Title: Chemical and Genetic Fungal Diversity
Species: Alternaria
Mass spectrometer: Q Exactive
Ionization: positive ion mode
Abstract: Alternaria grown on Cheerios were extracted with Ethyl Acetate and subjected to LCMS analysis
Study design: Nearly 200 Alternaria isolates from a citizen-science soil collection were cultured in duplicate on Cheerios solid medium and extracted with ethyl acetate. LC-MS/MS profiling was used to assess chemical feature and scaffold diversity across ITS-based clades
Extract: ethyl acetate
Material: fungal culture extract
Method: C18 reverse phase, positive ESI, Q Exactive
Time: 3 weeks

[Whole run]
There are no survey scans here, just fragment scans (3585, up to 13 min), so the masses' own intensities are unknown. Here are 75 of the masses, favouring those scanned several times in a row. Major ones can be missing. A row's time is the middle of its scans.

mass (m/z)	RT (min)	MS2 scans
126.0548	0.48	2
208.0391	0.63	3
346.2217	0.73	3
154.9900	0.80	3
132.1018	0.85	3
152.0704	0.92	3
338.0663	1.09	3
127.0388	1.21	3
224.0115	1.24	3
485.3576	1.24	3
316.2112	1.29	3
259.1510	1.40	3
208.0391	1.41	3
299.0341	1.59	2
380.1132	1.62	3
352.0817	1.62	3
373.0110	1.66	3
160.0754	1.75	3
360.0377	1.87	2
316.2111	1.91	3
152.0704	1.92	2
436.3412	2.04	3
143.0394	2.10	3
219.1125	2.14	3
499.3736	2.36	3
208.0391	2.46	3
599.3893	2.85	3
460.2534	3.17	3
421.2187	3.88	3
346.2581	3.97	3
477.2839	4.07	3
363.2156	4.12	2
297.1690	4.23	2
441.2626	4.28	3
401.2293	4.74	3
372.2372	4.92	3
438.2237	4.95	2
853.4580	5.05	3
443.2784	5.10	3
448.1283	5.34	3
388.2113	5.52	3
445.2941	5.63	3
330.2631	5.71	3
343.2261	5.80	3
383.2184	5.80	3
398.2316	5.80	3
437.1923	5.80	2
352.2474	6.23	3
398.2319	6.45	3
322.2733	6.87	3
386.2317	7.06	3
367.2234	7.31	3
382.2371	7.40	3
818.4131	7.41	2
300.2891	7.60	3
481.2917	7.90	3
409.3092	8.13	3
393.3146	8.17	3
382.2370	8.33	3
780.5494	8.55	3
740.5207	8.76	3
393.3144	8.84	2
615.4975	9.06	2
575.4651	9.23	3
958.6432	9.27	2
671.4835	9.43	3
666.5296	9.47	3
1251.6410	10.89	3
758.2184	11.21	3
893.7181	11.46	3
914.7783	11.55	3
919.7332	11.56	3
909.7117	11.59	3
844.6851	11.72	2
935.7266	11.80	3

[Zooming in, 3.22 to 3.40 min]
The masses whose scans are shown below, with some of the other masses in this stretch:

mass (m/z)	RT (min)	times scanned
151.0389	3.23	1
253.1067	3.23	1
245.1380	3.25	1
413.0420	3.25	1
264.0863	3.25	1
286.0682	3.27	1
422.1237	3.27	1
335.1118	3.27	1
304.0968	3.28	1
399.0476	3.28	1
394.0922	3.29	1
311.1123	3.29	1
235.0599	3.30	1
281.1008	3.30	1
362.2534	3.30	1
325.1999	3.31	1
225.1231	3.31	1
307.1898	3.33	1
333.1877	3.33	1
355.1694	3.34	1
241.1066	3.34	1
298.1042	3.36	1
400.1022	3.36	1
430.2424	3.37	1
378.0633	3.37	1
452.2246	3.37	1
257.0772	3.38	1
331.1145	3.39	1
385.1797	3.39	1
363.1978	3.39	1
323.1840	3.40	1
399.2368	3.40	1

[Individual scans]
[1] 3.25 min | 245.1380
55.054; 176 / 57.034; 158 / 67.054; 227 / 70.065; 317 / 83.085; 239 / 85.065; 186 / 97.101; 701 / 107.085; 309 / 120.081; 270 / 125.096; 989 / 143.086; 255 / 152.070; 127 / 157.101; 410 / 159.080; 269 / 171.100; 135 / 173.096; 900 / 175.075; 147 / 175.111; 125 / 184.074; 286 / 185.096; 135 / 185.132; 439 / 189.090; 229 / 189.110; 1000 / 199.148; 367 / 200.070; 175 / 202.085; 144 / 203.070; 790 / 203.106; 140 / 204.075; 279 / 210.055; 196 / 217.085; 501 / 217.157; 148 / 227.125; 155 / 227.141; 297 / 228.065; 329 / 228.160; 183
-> Precursor loses C6H10O5 to 83.085. Low-mass fragments fit 125.096 C8H13O+, 120.081 C8H10N+, 107.085 C8H11+, 97.101 C7H13+, 85.065 C5H9O+, 83.085 C6H11+, 70.065 C4H8N+, 67.054 C5H7+, 57.034 C3H5O+, 55.054 C4H7+. Possible markers: 120.081 (phenylalanine immonium), 70.065 (proline immonium).

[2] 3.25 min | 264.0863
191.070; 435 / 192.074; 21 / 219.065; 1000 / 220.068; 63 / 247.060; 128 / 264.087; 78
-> Best ion formula, uncertain: C13H14NO5+.
Annotated peaks: 191.070 = C11H11O3+ loss of C2H3NO2 | 219.065 = C12H11O4+ loss of CH3NO | 247.060 = C13H11O5+ loss of NH3 | 264.087 = C13H14NO5+ precursor

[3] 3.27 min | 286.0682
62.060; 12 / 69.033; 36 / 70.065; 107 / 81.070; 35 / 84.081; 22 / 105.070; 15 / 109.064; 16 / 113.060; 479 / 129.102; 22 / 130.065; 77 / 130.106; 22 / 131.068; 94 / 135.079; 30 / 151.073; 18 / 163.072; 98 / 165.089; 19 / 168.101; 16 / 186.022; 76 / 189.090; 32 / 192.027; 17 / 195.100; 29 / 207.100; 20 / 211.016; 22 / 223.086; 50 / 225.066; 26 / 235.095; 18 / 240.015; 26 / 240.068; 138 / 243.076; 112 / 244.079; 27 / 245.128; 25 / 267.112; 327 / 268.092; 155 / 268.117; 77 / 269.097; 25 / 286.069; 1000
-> Best ion formula, uncertain: C13H13NNaO5+. This ion alone may not settle the call.

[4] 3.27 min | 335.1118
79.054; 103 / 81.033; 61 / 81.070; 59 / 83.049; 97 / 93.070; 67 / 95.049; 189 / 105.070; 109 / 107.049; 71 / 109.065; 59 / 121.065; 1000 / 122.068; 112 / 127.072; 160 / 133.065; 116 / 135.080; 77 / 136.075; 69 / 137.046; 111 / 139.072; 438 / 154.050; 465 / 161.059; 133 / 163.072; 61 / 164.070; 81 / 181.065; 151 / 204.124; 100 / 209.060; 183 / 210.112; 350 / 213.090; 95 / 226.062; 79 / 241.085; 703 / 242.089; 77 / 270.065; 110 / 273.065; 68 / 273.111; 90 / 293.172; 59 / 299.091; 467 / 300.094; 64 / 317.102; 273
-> Best ion formula, uncertain: C17H19O7+.
Annotated peaks: 79.054 = C6H7+ | 81.033 = C5H5O+ | 81.070 = C6H9+ | 83.049 = C5H7O+ | 93.070 = C7H9+ | 95.049 = C6H7O+ | 105.070 = C8H9+ | 107.049 = C7H7O+ | 109.065 = C7H9O+ | 121.065 = C8H9O+ | 133.065 = C9H9O+ | 135.080 = C9H11O+ | 161.059 = C10H9O2+ | 181.065 = C13H9O+ | 209.060 = C14H9O2+ | 213.090 = C14H13O2+ | 241.085 = C15H13O3+ loss of C2H6O4 | 273.111 = C16H17O4+ loss of CH2O3 | 299.091 = C17H15O5+ loss of 2 H2O | 317.102 = C17H17O6+ loss of H2O

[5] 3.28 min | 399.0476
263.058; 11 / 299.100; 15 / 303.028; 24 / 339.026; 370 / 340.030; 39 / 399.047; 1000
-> C15H18Cl2N2NaO5+; most likely C15H18Cl2N2O5 as [M+Na]+. No structure assigned. This ion alone may not settle the call.
Annotated peaks: 299.100 = C14H16N2NaO4+ loss of CH2Cl2O | 303.028 = C12H13Cl2N2O3+ loss of C3H5NaO2 | 339.026 = C13H14Cl2N2NaO3+ loss of C2H4O2 | 399.047 = C15H18Cl2N2NaO5+ precursor

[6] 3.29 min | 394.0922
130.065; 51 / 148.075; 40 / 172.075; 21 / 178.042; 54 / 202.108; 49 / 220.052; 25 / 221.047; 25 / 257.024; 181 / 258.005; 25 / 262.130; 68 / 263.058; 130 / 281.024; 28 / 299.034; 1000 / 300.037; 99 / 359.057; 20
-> Comes out with scan 5, and together they fit one molecule, C15H18Cl2N2O5, as [M+Na]+ there and [M+NH4]+ here. So this ion is probably C15H22Cl2N3O5+.
Annotated peaks: 130.065 = C9H8N+ | 178.042 = C10H9ClN+ | 257.024 = C11H11Cl2N2O+ | 263.058 = C13H12ClN2O2+ | 299.034 = C13H13Cl2N2O2+
Possible structures for C15H18Cl2N2O5 [M+NH4]+ (probability): CC(=O)Nc1ccc(C(O)C(COC(C)=O)NC(=O)C(Cl)Cl)cc1 (in silico) (0.20) | other (0.80)

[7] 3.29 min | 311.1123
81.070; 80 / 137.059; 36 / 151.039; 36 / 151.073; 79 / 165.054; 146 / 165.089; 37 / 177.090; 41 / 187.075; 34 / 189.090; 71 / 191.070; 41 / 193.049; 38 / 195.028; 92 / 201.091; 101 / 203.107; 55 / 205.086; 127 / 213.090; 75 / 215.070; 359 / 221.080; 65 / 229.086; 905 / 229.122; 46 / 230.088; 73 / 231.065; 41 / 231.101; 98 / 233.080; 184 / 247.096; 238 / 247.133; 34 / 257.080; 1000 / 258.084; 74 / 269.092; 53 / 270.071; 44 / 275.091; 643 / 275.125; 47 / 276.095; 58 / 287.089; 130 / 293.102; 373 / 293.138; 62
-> Ion formula C15H19O7+; adduct and structure open.
Annotated peaks: 81.070 = C6H9+ | 165.054 = C9H9O3+ | 177.090 = C11H13O2+ | 189.090 = C12H13O2+ | 191.070 = C11H11O3+ | 195.028 = C9H7O5+ | 201.091 = C13H13O2+ | 203.107 = C13H15O2+ | 205.086 = C12H13O3+ | 213.090 = C14H13O2+ | 215.070 = C13H11O3+ | 221.080 = C12H13O4+ loss of C3H6O3 | 229.086 = C14H13O3+ | 231.065 = C13H11O4+ | 231.101 = C14H15O3+ loss of CH4O4 | 233.080 = C13H13O4+ loss of C2H6O3 | 247.096 = C14H15O4+ loss of CH2O2 + H2O | 257.080 = C15H13O4+ loss of 3 H2O | 275.091 = C15H15O5+ loss of 2 H2O | 293.102 = C15H17O6+ loss of H2O

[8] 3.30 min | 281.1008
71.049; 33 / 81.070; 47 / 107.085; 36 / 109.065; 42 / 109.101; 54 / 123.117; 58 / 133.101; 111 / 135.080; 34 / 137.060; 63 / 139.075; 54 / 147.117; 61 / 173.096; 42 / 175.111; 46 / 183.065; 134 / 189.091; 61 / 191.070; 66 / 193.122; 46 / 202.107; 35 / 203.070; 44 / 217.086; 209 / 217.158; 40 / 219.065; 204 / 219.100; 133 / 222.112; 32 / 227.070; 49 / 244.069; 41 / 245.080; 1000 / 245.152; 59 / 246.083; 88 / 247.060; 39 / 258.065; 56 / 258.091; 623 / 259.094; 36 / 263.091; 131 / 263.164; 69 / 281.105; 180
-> C14H17O6+; most likely C14H16O6 as [M+H]+. No structure assigned.
Annotated peaks: 81.070 = C6H9+ | 109.065 = C7H9O+ | 109.101 = C8H13+ | 133.101 = C10H13+ | 137.060 = C8H9O2+ | 139.075 = C8H11O2+ | 147.117 = C11H15+ | 173.096 = C12H13O+ | 175.111 = C12H15O+ | 183.065 = C9H11O4+ loss of C5H6O2 | 189.091 = C12H13O2+ loss of C2H4O4 | 191.070 = C11H11O3+ loss of C3H6O3 | 193.122 = C12H17O2+ loss of C2O4 | 203.070 = C12H11O3+ loss of C2H6O3 | 217.086 = C13H13O3+ loss of CH2O2 + H2O | 219.065 = C12H11O4+ loss of C2H6O2 | 219.100 = C13H15O3+ loss of CH2O3 | 227.070 = C14H11O3+ loss of 3 H2O | 245.080 = C14H13O4+ loss of 2 H2O | 263.091 = C14H15O5+ loss of H2O

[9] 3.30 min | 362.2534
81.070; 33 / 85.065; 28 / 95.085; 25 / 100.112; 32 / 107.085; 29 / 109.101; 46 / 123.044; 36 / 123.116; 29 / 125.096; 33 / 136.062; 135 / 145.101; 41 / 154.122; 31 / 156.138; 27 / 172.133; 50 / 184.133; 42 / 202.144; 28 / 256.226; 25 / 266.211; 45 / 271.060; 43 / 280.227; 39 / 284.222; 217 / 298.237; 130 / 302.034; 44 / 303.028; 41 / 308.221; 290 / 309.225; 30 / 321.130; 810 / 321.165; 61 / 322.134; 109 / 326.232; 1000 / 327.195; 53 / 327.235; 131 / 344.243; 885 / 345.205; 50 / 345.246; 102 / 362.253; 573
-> C18H36NO6+; most likely C18H35NO6 as [M+H]+. No structure assigned. A better scan would help confirm this.
Annotated peaks: 109.101 = C8H13+ | 145.101 = C11H13+ | 172.133 = C9H18NO2+ | 184.133 = C10H18NO2+ | 266.211 = C16H28NO2+ | 284.222 = C16H30NO3+ loss of C2H6O3 | 298.237 = C17H32NO3+ loss of CH2O2 + H2O | 308.221 = C18H30NO3+ loss of 3 H2O | 326.232 = C18H32NO4+ loss of 2 H2O | 344.243 = C18H34NO5+ loss of H2O | 362.253 = C18H36NO6+ precursor
Possible structures for C18H35NO6 [M+H]+ (probability): Broussonetine E, O=C(CCCO)CCCCCCCCC(O)C1NC(CO)C(O)C1O (0.08) | Broussonetine F, O=C(CCCCO)CCCCCCCC(O)C1NC(CO)C(O)C1O (0.07) | CCCCCCCCCCCC(=O)NC1C(O)OC(CO)C(O)C1O (0.03) | other (0.82)

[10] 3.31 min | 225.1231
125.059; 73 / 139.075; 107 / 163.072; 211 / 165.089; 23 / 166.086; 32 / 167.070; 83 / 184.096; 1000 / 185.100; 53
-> Best ion formula, uncertain: C11H17N2O3+.
Annotated peaks: 125.059 = C7H9O2+ | 139.075 = C8H11O2+ loss of C3H6N2O | 167.070 = C9H11O3+ loss of C2H6N2 | 184.096 = C9H14NO3+ loss of C2H3N

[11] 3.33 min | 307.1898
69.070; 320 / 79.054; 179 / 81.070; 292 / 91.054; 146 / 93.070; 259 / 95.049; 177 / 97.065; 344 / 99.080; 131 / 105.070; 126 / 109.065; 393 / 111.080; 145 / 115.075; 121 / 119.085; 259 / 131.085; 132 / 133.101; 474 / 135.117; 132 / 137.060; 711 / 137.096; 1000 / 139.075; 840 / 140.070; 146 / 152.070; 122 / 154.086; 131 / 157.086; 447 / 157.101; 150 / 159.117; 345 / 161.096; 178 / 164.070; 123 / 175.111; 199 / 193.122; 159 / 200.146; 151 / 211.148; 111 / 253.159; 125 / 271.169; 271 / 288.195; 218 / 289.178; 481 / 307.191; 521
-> Ion formula C18H27O4+; adduct and structure open.
Annotated peaks: 69.070 = C5H9+ | 79.054 = C6H7+ | 81.070 = C6H9+ | 91.054 = C7H7+ | 93.070 = C7H9+ | 95.049 = C6H7O+ | 97.065 = C6H9O+ | 99.080 = C6H11O+ | 105.070 = C8H9+ | 109.065 = C7H9O+ | 111.080 = C7H11O+ | 115.075 = C6H11O2+ | 119.085 = C9H11+ | 131.085 = C10H11+ | 133.101 = C10H13+ | 135.117 = C10H15+ | 137.060 = C8H9O2+ | 137.096 = C9H13O+ | 139.075 = C8H11O2+ | 157.086 = C8H13O3+ | 157.101 = C12H13+ | 159.117 = C12H15+ | 161.096 = C11H13O+ | 175.111 = C12H15O+ | 193.122 = C12H17O2+ | 211.148 = C16H19+ | 253.159 = C18H21O+ loss of 3 H2O | 271.169 = C18H23O2+ loss of 2 H2O | 307.191 = C18H27O4+ precursor

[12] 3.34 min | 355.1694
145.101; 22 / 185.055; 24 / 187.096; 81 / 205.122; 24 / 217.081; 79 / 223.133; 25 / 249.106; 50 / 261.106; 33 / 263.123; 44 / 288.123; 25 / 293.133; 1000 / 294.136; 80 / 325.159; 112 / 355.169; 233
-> Best ion formula, uncertain: C12H24N6NaO5+.
Annotated peaks: 249.106 = C8H14N6NaO2+ | 263.123 = C9H16N6NaO2+ loss of C3H8O3 | 293.133 = C10H18N6NaO3+ loss of C2H6O2 | 325.159 = C11H22N6NaO4+ loss of CH2O | 355.169 = C12H24N6NaO5+ precursor
Possible structures for C12H24N6O5 [M+Na]+ (probability): COCN(COC)c1nc(NCO)nc(N(COC)COC)n1 (0.20) | COCNc1nc(N(CO)COC)nc(N(COC)COC)n1 (0.15) | other (0.65)

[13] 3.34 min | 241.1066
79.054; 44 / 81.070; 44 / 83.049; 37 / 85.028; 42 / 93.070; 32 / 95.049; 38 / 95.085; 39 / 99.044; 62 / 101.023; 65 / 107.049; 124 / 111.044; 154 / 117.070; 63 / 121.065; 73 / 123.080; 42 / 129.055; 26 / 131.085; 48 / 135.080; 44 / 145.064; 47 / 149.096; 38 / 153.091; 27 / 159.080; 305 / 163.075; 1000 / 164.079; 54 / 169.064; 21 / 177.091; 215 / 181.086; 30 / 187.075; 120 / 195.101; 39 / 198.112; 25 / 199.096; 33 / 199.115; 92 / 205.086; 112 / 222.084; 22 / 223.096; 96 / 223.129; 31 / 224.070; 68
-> C12H17O5+; most likely C12H16O5 as [M+H]+. No structure assigned.
Annotated peaks: 79.054 = C6H7+ | 81.070 = C6H9+ | 85.028 = C4H5O2+ | 99.044 = C5H7O2+ | 101.023 = C4H5O3+ | 107.049 = C7H7O+ | 111.044 = C6H7O2+ | 117.070 = C9H9+ | 121.065 = C8H9O+ | 123.080 = C8H11O+ | 131.085 = C10H11+ | 135.080 = C9H11O+ | 145.064 = C10H9O+ | 159.080 = C11H11O+ | 163.075 = C10H11O2+ loss of C2H6O3 | 177.091 = C11H13O2+ loss of CH2O2 + H2O | 187.075 = C12H11O2+ loss of 3 H2O | 205.086 = C12H13O3+ loss of 2 H2O | 223.096 = C12H15O4+ loss of H2O

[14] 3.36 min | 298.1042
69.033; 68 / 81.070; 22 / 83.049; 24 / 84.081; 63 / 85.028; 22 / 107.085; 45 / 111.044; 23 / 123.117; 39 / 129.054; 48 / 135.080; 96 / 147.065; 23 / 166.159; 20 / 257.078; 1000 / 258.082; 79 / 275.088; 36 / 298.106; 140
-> Tentative formulas, best first: C10H21NO7P+, score 0.51. Assuming C10H21NO7P+: assigned ions: 257.078 C8H18O7P+, 135.080 C9H11O+, 129.054 C6H9O3+, 107.085 C8H11+, 84.081 C5H10N+, 69.033 C4H5O+.

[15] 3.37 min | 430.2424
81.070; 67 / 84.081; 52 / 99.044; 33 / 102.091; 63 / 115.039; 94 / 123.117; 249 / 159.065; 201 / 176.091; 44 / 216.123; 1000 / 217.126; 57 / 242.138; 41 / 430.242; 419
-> Likely COC(=O)CCC(=O)OCCN1C(C)(C)CC(OC(=O)CCC(=O)OC)CC1(C)C (C21H35NO8, [M+H]+). Likely class: Carboxylic acids and derivatives.
Annotated peaks: 81.070 = C6H9+ | 84.081 = C5H10N+ tetrahydropyridinium (piperidine type) | 102.091 = C5H12NO+ | 115.039 = C5H7O3+ (*C(=O)CCC(=O)OC) | 123.117 = C9H15+ | 159.065 = C7H11O4+ (*CCOC(=O)CCC(=O)OC) | 176.091 = C7H14NO4+ | 216.123 = C10H18NO4+ | 242.138 = C12H20NO4+ | 430.242 = C21H36NO8+ precursor
Possible structures for C21H35NO8 [M+H]+ (probability): COC(=O)CCC(=O)OCCN1C(C)(C)CC(OC(=O)CCC(=O)OC)CC1(C)C (0.78) | other (0.22)

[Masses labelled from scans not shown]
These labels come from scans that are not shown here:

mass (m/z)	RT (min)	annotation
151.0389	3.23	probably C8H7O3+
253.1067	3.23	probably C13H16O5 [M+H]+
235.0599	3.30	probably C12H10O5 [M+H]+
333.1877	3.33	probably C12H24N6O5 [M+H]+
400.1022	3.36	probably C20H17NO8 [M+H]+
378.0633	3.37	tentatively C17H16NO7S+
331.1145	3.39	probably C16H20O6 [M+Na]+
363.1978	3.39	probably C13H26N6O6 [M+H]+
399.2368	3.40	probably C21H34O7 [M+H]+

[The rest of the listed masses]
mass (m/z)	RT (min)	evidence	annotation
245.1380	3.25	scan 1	unknown
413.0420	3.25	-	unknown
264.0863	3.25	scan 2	tentatively C13H14NO5+
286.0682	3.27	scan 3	tentatively C13H13NNaO5+
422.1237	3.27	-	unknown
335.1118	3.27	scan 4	tentatively C17H19O7+
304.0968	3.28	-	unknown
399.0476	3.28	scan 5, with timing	probably [M+Na]+ of the molecule that gives 394.0922 (C15H18Cl2N2O5)
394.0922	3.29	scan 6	probably C15H18Cl2N2O5 [M+NH4]+
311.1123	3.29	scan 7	C15H19O7+
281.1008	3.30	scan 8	probably C14H16O6 [M+H]+
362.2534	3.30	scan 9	probably C18H35NO6 [M+H]+
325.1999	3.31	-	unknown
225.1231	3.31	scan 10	tentatively C11H17N2O3+
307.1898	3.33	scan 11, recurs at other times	C18H27O4+ (perhaps background, or a peak's tail)
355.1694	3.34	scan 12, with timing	probably [M+Na]+ of the molecule that gives 333.1877 (C12H24N6O5)
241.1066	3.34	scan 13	probably C12H16O5 [M+H]+
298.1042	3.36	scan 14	unknown
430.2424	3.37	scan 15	likely COC(=O)CCC(=O)OCCN1C(C)(C)CC(OC(=O)CCC(=O)OC)CC1(C)C, C21H35NO8 [M+H]+, usually a lab contaminant
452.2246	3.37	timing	probably [M+Na]+ of the molecule that gives 430.2424 (C21H35NO8), usually a lab contaminant
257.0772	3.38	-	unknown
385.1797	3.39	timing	probably [M+Na]+ of the molecule that gives 363.1978 (C13H26N6O6)
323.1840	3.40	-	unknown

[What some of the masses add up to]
- At 3.29 min, 2 masses probably come from one molecule, C15H18Cl2N2O5: 394.0922 [M+NH4]+ and 399.0476 [M+Na]+.
- At 3.33 min, 2 masses probably come from one molecule, C12H24N6O5: 333.1877 [M+H]+ and 355.1694 [M+Na]+.
- At 3.37 min, 2 masses probably come from one molecule, likely COC(=O)CCC(=O)OCCN1C(C)(C)CC(OC(=O)CCC(=O)OC)CC1(C)C (C21H35NO8), usually a lab contaminant: 430.2424 [M+H]+ and 452.2246 [M+Na]+.
- At 3.39 min, 2 masses probably come from one molecule, C13H26N6O6: 363.1978 [M+H]+ and 385.1797 [M+Na]+.